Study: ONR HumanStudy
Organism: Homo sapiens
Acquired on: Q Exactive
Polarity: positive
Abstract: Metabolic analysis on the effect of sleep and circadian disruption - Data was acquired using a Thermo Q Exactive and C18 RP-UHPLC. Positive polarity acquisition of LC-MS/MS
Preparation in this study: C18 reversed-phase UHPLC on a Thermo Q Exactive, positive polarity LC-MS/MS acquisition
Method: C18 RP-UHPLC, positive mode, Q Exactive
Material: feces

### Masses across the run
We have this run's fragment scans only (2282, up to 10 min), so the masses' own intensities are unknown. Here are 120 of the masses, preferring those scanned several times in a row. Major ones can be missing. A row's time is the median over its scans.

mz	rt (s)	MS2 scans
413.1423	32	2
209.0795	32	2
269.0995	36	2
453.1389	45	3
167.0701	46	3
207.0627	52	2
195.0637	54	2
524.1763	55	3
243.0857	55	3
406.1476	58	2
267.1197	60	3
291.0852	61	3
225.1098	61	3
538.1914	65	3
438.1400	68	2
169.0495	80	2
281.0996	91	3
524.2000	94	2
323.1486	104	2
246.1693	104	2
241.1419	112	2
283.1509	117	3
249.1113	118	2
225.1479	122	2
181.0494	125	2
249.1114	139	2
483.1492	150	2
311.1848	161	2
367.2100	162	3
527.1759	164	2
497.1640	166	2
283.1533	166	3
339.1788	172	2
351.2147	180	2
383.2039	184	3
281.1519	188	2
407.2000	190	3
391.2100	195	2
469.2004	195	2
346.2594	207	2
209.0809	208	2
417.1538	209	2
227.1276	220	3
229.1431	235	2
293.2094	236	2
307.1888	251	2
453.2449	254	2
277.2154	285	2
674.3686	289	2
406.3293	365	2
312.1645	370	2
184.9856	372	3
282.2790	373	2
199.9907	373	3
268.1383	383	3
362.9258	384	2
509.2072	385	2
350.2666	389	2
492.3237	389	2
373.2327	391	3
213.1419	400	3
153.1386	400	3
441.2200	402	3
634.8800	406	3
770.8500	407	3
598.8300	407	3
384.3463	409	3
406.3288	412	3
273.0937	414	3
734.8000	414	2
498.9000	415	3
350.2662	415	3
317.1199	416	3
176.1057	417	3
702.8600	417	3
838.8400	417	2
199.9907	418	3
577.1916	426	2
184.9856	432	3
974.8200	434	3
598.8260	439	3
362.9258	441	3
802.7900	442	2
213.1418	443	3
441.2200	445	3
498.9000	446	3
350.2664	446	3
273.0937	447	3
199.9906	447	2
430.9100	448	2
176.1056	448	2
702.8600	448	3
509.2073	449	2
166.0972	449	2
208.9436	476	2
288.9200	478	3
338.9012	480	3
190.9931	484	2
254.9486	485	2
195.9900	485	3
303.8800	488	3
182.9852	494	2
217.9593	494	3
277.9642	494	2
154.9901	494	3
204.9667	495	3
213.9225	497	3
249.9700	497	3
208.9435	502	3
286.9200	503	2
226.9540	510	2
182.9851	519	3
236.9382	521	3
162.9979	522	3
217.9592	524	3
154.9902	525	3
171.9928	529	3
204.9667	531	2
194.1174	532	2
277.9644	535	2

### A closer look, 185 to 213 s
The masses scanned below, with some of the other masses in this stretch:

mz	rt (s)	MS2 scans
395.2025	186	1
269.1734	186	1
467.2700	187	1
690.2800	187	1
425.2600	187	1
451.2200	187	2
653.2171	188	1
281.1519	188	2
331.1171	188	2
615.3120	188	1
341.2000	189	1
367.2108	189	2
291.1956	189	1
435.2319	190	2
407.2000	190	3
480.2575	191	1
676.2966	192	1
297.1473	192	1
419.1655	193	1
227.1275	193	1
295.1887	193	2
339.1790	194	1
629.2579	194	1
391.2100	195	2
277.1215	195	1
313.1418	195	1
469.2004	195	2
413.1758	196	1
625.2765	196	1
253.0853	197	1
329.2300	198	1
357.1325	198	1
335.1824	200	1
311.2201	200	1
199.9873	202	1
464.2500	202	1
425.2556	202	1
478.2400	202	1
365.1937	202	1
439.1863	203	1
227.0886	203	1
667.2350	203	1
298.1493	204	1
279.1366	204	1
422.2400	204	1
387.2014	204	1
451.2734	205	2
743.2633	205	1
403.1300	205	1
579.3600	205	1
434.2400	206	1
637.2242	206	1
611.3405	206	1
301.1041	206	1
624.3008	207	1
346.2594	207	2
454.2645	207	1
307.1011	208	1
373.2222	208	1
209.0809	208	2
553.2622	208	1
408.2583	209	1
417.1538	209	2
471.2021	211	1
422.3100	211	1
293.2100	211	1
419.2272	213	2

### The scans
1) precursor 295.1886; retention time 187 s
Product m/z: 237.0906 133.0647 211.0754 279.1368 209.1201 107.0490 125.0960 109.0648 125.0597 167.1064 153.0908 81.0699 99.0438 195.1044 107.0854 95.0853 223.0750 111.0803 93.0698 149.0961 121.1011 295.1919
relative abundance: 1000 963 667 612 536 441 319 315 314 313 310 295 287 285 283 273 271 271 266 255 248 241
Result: Composition C17H27O4+; not identified further. A better scan would help confirm this. Confidence 0.91.
Possible structures for C17H26O4 [M+H]+ (probability):
- Phytuberin, CC(=O)OC(C)(C)C1CCC2(C)COC3(C)C=COC23C1 (0.12)
- CC(=O)OC(C)(C)C1CCC2(C)OCC3(C)C=COC32C1 (0.04)
- not listed (0.84)
Annotated peaks:
- 81.0699 C6H9+
- 93.0698 C7H9+
- 95.0853 C7H11+
- 99.0438 C5H7O2+ (loss of C12H20O2)
- 107.0490 C7H7O+ (loss of C10H20O3)
- 107.0854 C8H11+ (loss of C9H16O4)
- 109.0648 C7H9O+ (loss of C10H18O3)
- 111.0803 C7H11O+ (loss of C10H16O3)
- 121.1011 C9H13+ (loss of C8H14O4)
- 125.0597 C7H9O2+ (loss of C10H18O2)
- 133.0647 C9H9O+ (loss of C8H18O3)
- 149.0961 C10H13O+ (loss of C7H14O3)
- 153.0908 C9H13O2+ (loss of C8H14O2)
- 167.1064 C10H15O2+ (loss of C7H12O2)
- 295.1919 C17H27O4+ precursor

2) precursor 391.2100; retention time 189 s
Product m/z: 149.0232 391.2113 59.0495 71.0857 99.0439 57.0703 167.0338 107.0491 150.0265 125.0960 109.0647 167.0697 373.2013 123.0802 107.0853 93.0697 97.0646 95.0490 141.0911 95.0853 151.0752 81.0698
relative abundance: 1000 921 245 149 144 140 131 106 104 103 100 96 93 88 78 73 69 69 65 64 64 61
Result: Likely formula C22H30O6 ([M+H]+, ion C22H31O6+). A better scan would help confirm this. Confidence 0.74.
Annotated peaks:
- 57.0703 C4H9+
- 59.0495 C3H7O+
- 71.0857 C5H11+
- 81.0698 C6H9+
- 93.0697 C7H9+
- 95.0490 C6H7O+
- 95.0853 C7H11+
- 97.0646 C6H9O+
- 99.0439 C5H7O2+
- 107.0491 C7H7O+
- 107.0853 C8H11+
- 109.0647 C7H9O+
- 141.0911 C8H13O2+
- 149.0232 C8H5O3+
- 151.0752 C9H11O2+
- 167.0338 C8H7O4+
- 167.0697 C9H11O3+
- 373.2013 C22H29O5+ (loss of H2O)
- 391.2113 C22H31O6+ precursor

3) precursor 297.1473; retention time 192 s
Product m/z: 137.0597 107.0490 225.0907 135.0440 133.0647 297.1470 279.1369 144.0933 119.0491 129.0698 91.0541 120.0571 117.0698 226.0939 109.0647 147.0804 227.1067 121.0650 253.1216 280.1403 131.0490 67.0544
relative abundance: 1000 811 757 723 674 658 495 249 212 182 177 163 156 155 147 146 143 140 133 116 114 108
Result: Composition C19H21O3+; not identified further. A better scan would help confirm this. Confidence 0.93.
Annotated peaks:
- 67.0544 C5H7+
- 91.0541 C7H7+
- 107.0490 C7H7O+ (loss of C12H14O2)
- 109.0647 C7H9O+ (loss of C12H12O2)
- 117.0698 C9H9+ (loss of C10H12O3)
- 119.0491 C8H7O+ (loss of C11H14O2)
- 121.0650 C8H9O+ (loss of C11H12O2)
- 129.0698 C10H9+ (loss of C9H12O3)
- 131.0490 C9H7O+ (loss of C10H14O2)
- 133.0647 C9H9O+ (loss of C10H12O2)
- 135.0440 C8H7O2+ (loss of C11H14O)
- 137.0597 C8H9O2+ (loss of C11H12O)
- 147.0804 C10H11O+ (loss of C9H10O2)
- 225.0907 C15H13O2+ (loss of C4H8O)
- 227.1067 C15H15O2+ (loss of C4H6O)
- 253.1216 C17H17O2+ (loss of C2H4O)
- 279.1369 C19H19O2+ (loss of H2O)
- 297.1470 C19H21O3+ precursor

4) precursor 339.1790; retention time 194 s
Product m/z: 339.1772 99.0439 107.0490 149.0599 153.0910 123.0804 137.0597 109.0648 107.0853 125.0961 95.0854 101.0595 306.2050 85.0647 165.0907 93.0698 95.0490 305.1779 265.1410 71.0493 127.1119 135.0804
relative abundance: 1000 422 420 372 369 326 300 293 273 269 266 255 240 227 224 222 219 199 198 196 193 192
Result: Tentative composition C18H27O6+. A better scan would help confirm this. Confidence 0.76.
Annotated peaks:
- 71.0493 C4H7O+
- 85.0647 C5H9O+
- 93.0698 C7H9+
- 95.0490 C6H7O+
- 95.0854 C7H11+
- 99.0439 C5H7O2+
- 101.0595 C5H9O2+
- 107.0490 C7H7O+
- 107.0853 C8H11+
- 109.0648 C7H9O+
- 127.1119 C8H15O+
- 135.0804 C9H11O+
- 137.0597 C8H9O2+
- 149.0599 C9H9O2+ (loss of C9H18O4)
- 153.0910 C9H13O2+ (loss of C9H14O4)
- 165.0907 C10H13O2+ (loss of C8H14O4)
- 339.1772 C18H27O6+ precursor

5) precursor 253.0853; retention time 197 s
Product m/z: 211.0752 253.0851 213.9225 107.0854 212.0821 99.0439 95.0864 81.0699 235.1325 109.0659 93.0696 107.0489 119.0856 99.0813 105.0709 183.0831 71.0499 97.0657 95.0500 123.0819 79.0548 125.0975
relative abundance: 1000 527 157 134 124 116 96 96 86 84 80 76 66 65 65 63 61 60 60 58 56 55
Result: Tentative composition C16H13O3+. Confidence 0.88.
Annotated peaks:
- 71.0499 C4H7O+ (loss of C12H6O2)
- 79.0548 C6H7+ (loss of C10H6O3)
- 95.0500 C6H7O+ (loss of C10H6O2)
- 99.0439 C5H7O2+ (loss of C11H6O)
- 105.0709 C8H9+ (loss of C8H4O3)
- 107.0489 C7H7O+ (loss of C9H6O2)
- 211.0752 C14H11O2+ (loss of C2H2O)
- 253.0851 C16H13O3+ precursor

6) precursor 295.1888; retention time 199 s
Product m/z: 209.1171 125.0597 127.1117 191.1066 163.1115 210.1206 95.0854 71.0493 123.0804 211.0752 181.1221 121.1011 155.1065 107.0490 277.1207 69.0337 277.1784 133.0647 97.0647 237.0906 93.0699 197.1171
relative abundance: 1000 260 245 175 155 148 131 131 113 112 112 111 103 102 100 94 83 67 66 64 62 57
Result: Likely formula C17H26O4 ([M+H]+, ion C17H27O4+). Confidence 0.87.
Annotated peaks:
- 69.0337 C4H5O+
- 71.0493 C4H7O+
- 93.0699 C7H9+
- 95.0854 C7H11+
- 97.0647 C6H9O+ (loss of C11H18O3)
- 107.0490 C7H7O+ (loss of C10H20O3)
- 121.1011 C9H13+ (loss of C8H14O4)
- 125.0597 C7H9O2+ (loss of C10H18O2)
- 127.1117 C8H15O+ (loss of C9H12O3)
- 133.0647 C9H9O+ (loss of C8H18O3)
- 155.1065 C9H15O2+ (loss of C8H12O2)
- 163.1115 C11H15O+ (loss of C6H12O3)
- 181.1221 C11H17O2+ (loss of C6H10O2)
- 191.1066 C12H15O2+ (loss of C5H12O2)
- 197.1171 C11H17O3+ (loss of C6H10O)
- 209.1171 C12H17O3+ (loss of C5H10O)
- 277.1784 C17H25O3+ (loss of H2O)

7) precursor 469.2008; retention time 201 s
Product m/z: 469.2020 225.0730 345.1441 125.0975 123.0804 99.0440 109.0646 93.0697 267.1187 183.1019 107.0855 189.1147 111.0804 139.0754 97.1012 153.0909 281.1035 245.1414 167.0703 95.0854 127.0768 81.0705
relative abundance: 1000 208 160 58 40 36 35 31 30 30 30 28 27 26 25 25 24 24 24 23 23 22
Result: Likely formula C21H34O10 ([M+Na]+, ion C21H34NaO10+). A better scan would help confirm this. Confidence 0.85.
Annotated peaks:
- 81.0705 C6H9+
- 93.0697 C7H9+
- 95.0854 C7H11+
- 97.1012 C7H13+
- 99.0440 C5H7O2+
- 107.0855 C8H11+
- 109.0646 C7H9O+
- 111.0804 C7H11O+
- 139.0754 C8H11O2+
- 153.0909 C9H13O2+
- 167.0703 C9H11O3+
- 183.1019 C10H15O3+
- 225.0730 C9H14NaO5+
- 267.1187 C12H20NaO5+
- 281.1035 C14H17O6+
- 469.2020 C21H34NaO10+ precursor

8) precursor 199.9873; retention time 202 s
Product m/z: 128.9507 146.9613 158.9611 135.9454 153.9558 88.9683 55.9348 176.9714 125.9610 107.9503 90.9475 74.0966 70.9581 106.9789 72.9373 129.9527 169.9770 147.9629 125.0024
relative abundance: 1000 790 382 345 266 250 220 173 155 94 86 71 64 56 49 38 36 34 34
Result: Reads as inorganic or metal-containing ion. Confidence 0.80.

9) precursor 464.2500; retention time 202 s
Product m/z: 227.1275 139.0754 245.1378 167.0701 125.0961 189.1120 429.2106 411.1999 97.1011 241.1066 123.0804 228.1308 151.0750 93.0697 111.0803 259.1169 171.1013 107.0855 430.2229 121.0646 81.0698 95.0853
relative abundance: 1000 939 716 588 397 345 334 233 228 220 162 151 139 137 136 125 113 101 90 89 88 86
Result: Tentative composition C21H38NO10+.
Annotated peaks:
- 81.0698 C6H9+
- 93.0697 C7H9+
- 95.0853 C7H11+
- 97.1011 C7H13+
- 107.0855 C8H11+
- 111.0803 C7H11O+
- 121.0646 C8H9O+
- 139.0754 C8H11O2+
- 151.0750 C9H11O2+
- 167.0701 C9H11O3+
- 171.1013 C9H15O3+
- 189.1120 C9H17O4+
- 227.1275 C12H19O4+
- 241.1066 C12H17O5+
- 245.1378 C12H21O5+
- 259.1169 C12H19O6+
- 411.1999 C21H31O8+ (loss of 2 H2O + NH3)
- 429.2106 C21H33O9+ (loss of H2O + NH3)

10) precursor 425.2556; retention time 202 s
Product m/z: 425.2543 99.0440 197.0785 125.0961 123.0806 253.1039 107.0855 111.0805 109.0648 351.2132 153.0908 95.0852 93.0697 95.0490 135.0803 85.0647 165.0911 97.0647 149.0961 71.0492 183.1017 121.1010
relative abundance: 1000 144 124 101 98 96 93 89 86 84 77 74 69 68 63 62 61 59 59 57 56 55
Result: Low-mass fragments fit 121.1010 C9H13+, 107.0855 C8H11+, 95.0852 C7H11+, 93.0697 C7H9+. No confident formula. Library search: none.

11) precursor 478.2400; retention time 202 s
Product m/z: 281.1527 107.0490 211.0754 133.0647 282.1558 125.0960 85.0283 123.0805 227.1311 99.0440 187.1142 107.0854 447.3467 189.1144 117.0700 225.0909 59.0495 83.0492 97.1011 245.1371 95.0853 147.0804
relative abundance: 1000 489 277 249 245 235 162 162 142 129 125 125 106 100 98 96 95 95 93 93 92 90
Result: Likely formula C25H32O8 ([M+NH4]+, ion C25H36NO8+). Confidence 0.78.
Annotated peaks:
- 59.0495 C3H7O+
- 83.0492 C5H7O+
- 85.0283 C4H5O2+
- 95.0853 C7H11+
- 97.1011 C7H13+
- 99.0440 C5H7O2+
- 107.0490 C7H7O+
- 107.0854 C8H11+
- 117.0700 C9H9+
- 133.0647 C9H9O+
- 147.0804 C10H11O+
- 211.0754 C14H11O2+
- 225.0909 C15H13O2+
- 245.1371 C12H21O5+
- 281.1527 C19H21O2+ (loss of C6H15NO6)

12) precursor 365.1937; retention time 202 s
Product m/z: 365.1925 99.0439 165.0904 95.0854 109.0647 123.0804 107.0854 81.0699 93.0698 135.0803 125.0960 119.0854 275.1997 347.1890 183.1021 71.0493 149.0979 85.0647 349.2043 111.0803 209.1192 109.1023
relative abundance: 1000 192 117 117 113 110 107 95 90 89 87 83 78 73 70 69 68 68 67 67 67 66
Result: Low-mass fragments fit 119.0854 C9H11+, 109.1023 C8H13+, 107.0854 C8H11+, 95.0854 C7H11+, 93.0698 C7H9+, 81.0699 C6H9+. Candidate ion formulas, none certain: C20H29O6+ 0.22. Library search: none.

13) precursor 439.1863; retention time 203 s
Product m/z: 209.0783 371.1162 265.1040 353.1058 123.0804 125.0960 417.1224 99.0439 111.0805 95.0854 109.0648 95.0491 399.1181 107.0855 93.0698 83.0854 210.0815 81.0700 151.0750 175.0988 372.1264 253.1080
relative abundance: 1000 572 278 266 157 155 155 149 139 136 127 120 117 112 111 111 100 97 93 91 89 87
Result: Low-mass fragments fit 107.0855 C8H11+, 95.0854 C7H11+, 93.0698 C7H9+, 83.0854 C6H11+, 81.0700 C6H9+. No confident formula. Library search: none.

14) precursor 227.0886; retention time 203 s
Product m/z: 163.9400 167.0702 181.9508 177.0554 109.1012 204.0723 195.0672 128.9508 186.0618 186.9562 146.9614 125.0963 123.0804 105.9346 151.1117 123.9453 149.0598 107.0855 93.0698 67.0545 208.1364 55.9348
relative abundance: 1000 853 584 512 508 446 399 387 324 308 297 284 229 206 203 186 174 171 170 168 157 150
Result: Tentative composition C9H16NaO5+. This spectrum alone may not be enough to confirm it. Some main peaks are unassigned, so the spectrum may be mixed.

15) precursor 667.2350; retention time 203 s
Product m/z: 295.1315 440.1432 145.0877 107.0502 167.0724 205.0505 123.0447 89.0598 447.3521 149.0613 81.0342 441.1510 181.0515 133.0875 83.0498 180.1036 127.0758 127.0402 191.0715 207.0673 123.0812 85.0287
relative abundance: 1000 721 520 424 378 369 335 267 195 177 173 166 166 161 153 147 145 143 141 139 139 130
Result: Tentative composition C33H40NaO13+. A better scan would help confirm this. Confidence 0.73.
Possible structures for C33H40O13 [M+Na]+ (probability):
- COc1cc(C2OCC3C(c4cc(OC)c(OC(CO)C(O)c5ccc(OC)c(O)c5OC)c(OC)c4)OCC23)cc(OC)c1O (0.24)
- COc1cc(C(O)C(CO)Oc2c(OC)cc(C3OCC4C(c5cc(OC)c(O)c(OC)c5)OCC34)cc2OC)cc(OC)c1O (0.13)
- not listed (0.63)
Annotated peaks:
- 81.0342 C5H5O+
- 83.0498 C5H7O+
- 85.0287 C4H5O2+
- 89.0598 C4H9O2+
- 107.0502 C7H7O+
- 123.0447 C7H7O2+
- 127.0402 C6H7O3+
- 127.0758 C7H11O2+
- 191.0715 C11H11O3+
- 205.0505 C11H9O4+

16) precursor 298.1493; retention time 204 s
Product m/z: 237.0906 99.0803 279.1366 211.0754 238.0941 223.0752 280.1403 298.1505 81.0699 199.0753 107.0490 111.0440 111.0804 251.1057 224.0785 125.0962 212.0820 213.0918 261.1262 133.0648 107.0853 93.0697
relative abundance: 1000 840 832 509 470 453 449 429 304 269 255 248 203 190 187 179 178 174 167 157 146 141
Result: Precursor loses H2O to 280.1403. Low-mass fragments fit 107.0853 C8H11+, 93.0697 C7H9+, 81.0699 C6H9+. No confident formula. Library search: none.

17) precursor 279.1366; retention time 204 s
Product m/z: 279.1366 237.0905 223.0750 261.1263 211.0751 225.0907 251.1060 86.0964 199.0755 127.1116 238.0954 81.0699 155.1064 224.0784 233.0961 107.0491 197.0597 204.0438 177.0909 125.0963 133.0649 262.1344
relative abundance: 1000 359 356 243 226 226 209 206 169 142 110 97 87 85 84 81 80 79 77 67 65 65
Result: Precursor loses H2O to 261.1263, C3H6 to 237.0905, C4H8 to 223.0750, C5H8 to 211.0751. Low-mass fragments fit 86.0964 C5H12N+, 81.0699 C6H9+. Candidate ion formulas, none certain: C11H23N2O4S+ 0.44. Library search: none.

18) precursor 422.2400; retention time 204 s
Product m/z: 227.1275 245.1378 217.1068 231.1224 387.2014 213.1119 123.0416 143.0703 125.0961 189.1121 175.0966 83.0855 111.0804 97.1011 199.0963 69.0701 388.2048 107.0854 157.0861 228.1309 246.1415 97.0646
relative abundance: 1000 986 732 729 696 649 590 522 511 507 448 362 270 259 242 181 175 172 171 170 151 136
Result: Tentative composition C19H36NO9+.
Annotated peaks:
- 69.0701 C5H9+
- 83.0855 C6H11+
- 97.0646 C6H9O+
- 97.1011 C7H13+
- 107.0854 C8H11+
- 111.0804 C7H11O+
- 143.0703 C7H11O3+
- 157.0861 C8H13O3+
- 175.0966 C8H15O4+
- 189.1121 C9H17O4+
- 199.0963 C10H15O4+
- 213.1119 C11H17O4+
- 217.1068 C10H17O5+
- 227.1275 C12H19O4+ (loss of C7H17NO5)
- 231.1224 C11H19O5+ (loss of C8H17NO4)
- 245.1378 C12H21O5+ (loss of C7H15NO4)
- 387.2014 C19H31O8+ (loss of H2O + NH3)

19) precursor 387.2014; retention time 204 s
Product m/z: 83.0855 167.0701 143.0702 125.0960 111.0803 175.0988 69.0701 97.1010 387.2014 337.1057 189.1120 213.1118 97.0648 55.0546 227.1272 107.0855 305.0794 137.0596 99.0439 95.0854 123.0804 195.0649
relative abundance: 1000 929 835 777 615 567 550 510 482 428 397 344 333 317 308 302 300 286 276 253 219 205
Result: Likely formula C19H30O8 ([M+H]+, ion C19H31O8+). A better scan would help confirm this. Confidence 0.74.
Annotated peaks:
- 55.0546 C4H7+
- 69.0701 C5H9+
- 83.0855 C6H11+
- 95.0854 C7H11+
- 97.0648 C6H9O+
- 97.1010 C7H13+
- 99.0439 C5H7O2+
- 107.0855 C8H11+
- 111.0803 C7H11O+
- 137.0596 C8H9O2+
- 143.0702 C7H11O3+
- 167.0701 C9H11O3+
- 189.1120 C9H17O4+ (loss of C10H14O4)
- 195.0649 C10H11O4+ (loss of C9H20O4)
- 213.1118 C11H17O4+ (loss of C8H14O4)
- 227.1272 C12H19O4+ (loss of C7H12O4)
- 387.2014 C19H31O8+ precursor

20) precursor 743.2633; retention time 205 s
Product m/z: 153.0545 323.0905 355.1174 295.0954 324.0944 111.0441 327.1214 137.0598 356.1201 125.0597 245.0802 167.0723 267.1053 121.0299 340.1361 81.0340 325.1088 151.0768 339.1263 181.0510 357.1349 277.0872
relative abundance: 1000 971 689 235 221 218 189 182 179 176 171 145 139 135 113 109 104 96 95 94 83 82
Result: No confident formula. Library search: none.

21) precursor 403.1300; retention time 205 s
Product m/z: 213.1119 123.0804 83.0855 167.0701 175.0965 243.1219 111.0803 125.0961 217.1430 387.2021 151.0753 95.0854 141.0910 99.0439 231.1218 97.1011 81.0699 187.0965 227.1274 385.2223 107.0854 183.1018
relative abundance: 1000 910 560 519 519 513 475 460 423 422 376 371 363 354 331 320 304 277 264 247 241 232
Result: Low-mass fragments fit 107.0854 C8H11+, 97.1011 C7H13+, 95.0854 C7H11+, 83.0855 C6H11+, 81.0699 C6H9+. No confident formula. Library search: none.

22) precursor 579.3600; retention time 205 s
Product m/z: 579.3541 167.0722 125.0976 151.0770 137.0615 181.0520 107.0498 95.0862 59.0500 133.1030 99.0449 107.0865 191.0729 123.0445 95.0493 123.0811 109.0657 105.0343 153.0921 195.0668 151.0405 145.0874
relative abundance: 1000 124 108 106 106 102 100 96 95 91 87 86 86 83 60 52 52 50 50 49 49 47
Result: Low-mass fragments fit 153.0921 C9H13O2+, 109.0657 C7H9O+, 107.0865 C8H11+, 107.0498 C7H7O+, 99.0449 C5H7O2+, 95.0862 C7H11+, 59.0500 C3H7O+. No confident formula. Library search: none.

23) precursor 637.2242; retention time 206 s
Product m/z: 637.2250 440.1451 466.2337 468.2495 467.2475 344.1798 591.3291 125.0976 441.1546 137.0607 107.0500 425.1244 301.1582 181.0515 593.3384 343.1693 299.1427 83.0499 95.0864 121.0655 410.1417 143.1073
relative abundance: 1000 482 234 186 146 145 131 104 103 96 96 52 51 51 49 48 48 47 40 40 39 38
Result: Tentative composition C32H38NaO12+. Confidence 0.83. Class: Furanoid lignans.
Possible structures for C32H38O12 [M+Na]+ (probability):
- buddlenol C, COc1cc(C(O)C(CO)Oc2c(OC)cc(C3OCC4C(c5cc(OC)c(O)c(OC)c5)OCC34)cc2OC)ccc1O (0.15)
- COc1ccc(C(O)C(CO)Oc2c(OC)cc(C3OCC4C(c5cc(OC)c(O)c(OC)c5)OCC34)cc2OC)cc1O (0.08)
- COc1cc(C(O)C(CO)Oc2c(OC)cc(C3OC(c4cc(OC)c(O)c(OC)c4)C4COCC34)cc2OC)ccc1O (0.04)
- COc1cc(C2OCC3C(c4cc(OC)c(OC(CO)C(O)c5cccc(O)c5OC)c(OC)c4)OCC23)cc(OC)c1O (0.04)
- COc1cc(C(O)C(OC)Oc2c(OC)cc(C3OCC4C(c5cc(OC)c(O)c(OC)c5)OCC34)cc2OC)ccc1O (0.03)
- not listed (0.66)
Annotated peaks:
- 83.0499 C5H7O+
- 95.0864 C7H11+
- 107.0500 C7H7O+
- 121.0655 C8H9O+
- 137.0607 C8H9O2+
- 143.1073 C8H15O2+
- 425.1244 C23H21O8+
- 637.2250 C32H38NaO12+ precursor

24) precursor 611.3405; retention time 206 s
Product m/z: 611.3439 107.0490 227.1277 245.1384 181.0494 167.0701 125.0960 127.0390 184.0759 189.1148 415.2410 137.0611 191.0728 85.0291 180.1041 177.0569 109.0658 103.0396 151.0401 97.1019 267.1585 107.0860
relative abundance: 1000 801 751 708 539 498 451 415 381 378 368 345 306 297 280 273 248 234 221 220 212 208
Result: Low-mass fragments fit 109.0658 C7H9O+, 107.0860 C8H11+, 97.1019 C7H13+, 85.0291 C4H5O2+. No confident formula. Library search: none.

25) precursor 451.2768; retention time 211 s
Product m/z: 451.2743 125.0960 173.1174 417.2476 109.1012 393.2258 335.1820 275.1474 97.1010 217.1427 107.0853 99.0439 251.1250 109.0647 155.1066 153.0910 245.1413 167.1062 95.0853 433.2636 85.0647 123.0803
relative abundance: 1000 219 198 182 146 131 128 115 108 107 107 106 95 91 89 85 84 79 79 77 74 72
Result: Low-mass fragments fit 109.1012 C8H13+, 107.0853 C8H11+, 97.1010 C7H13+, 95.0853 C7H11+. Candidate ion formulas, none certain: C19H39N4O8+ 0.22; C24H39N2O6+ 0.19. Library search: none.

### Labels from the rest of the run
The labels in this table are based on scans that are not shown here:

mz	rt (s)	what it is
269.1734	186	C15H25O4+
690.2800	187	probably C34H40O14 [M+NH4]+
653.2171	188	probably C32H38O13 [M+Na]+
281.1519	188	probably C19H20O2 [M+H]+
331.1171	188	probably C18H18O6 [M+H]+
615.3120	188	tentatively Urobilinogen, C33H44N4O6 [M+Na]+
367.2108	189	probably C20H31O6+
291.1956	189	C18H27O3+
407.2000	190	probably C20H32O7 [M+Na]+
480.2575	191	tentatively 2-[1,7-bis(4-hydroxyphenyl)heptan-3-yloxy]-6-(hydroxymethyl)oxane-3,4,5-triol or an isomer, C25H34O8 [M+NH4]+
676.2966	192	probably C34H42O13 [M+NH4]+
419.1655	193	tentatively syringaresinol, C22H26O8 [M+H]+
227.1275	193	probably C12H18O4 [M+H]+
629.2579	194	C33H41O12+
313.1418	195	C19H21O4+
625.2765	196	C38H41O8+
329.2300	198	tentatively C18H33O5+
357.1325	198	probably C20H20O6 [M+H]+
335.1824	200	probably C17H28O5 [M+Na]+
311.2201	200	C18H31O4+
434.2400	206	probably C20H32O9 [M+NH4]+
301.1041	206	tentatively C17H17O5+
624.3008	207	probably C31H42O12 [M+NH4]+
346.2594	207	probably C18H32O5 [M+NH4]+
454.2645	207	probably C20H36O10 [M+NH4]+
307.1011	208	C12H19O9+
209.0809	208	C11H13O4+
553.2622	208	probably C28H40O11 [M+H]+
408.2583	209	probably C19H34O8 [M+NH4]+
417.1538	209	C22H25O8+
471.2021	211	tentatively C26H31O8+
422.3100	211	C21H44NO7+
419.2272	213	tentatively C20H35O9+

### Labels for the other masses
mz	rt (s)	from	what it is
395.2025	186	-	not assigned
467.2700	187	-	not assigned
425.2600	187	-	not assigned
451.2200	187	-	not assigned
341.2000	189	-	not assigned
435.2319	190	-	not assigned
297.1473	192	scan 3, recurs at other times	probably C19H21O3+ (perhaps background, or a peak's tail)
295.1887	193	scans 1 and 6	probably C17H26O4 [M+H]+
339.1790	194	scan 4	tentatively C18H27O6+
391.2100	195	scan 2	probably C22H30O6 [M+H]+
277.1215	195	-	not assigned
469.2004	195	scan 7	probably C21H34O10 [M+Na]+
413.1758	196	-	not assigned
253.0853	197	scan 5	tentatively C16H13O3+
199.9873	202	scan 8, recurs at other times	probably an inorganic or metal-containing ion (perhaps background, or a peak's tail)
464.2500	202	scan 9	tentatively C21H38NO10+
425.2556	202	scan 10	not assigned
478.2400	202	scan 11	probably C25H32O8 [M+NH4]+
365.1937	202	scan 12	not assigned
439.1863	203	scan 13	not assigned
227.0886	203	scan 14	tentatively C9H16NaO5+ (the spectrum may be mixed)
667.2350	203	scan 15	tentatively C33H40NaO13+
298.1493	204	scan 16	not assigned
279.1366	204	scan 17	not assigned
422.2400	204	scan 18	tentatively C19H36NO9+
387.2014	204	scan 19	probably C19H30O8 [M+H]+
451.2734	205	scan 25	not assigned
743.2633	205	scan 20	not assigned
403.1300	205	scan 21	not assigned
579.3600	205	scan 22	not assigned
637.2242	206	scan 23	tentatively C32H38NaO12+
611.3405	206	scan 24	not assigned
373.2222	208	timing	probably [M+H-H2O]+ of the molecule that gives 408.2583 (C19H34O8)
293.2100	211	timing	probably [M+H-2H2O]+ of the molecule that gives 346.2594 (C18H32O5)

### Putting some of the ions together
- At 207 s, 2 masses probably come from one molecule, C18H32O5: 346.2594 [M+NH4]+ and 293.2100 [M+H-2H2O]+.
- At 209 s, 2 masses probably come from one molecule, C19H34O8: 408.2583 [M+NH4]+ and 373.2222 [M+H-H2O]+.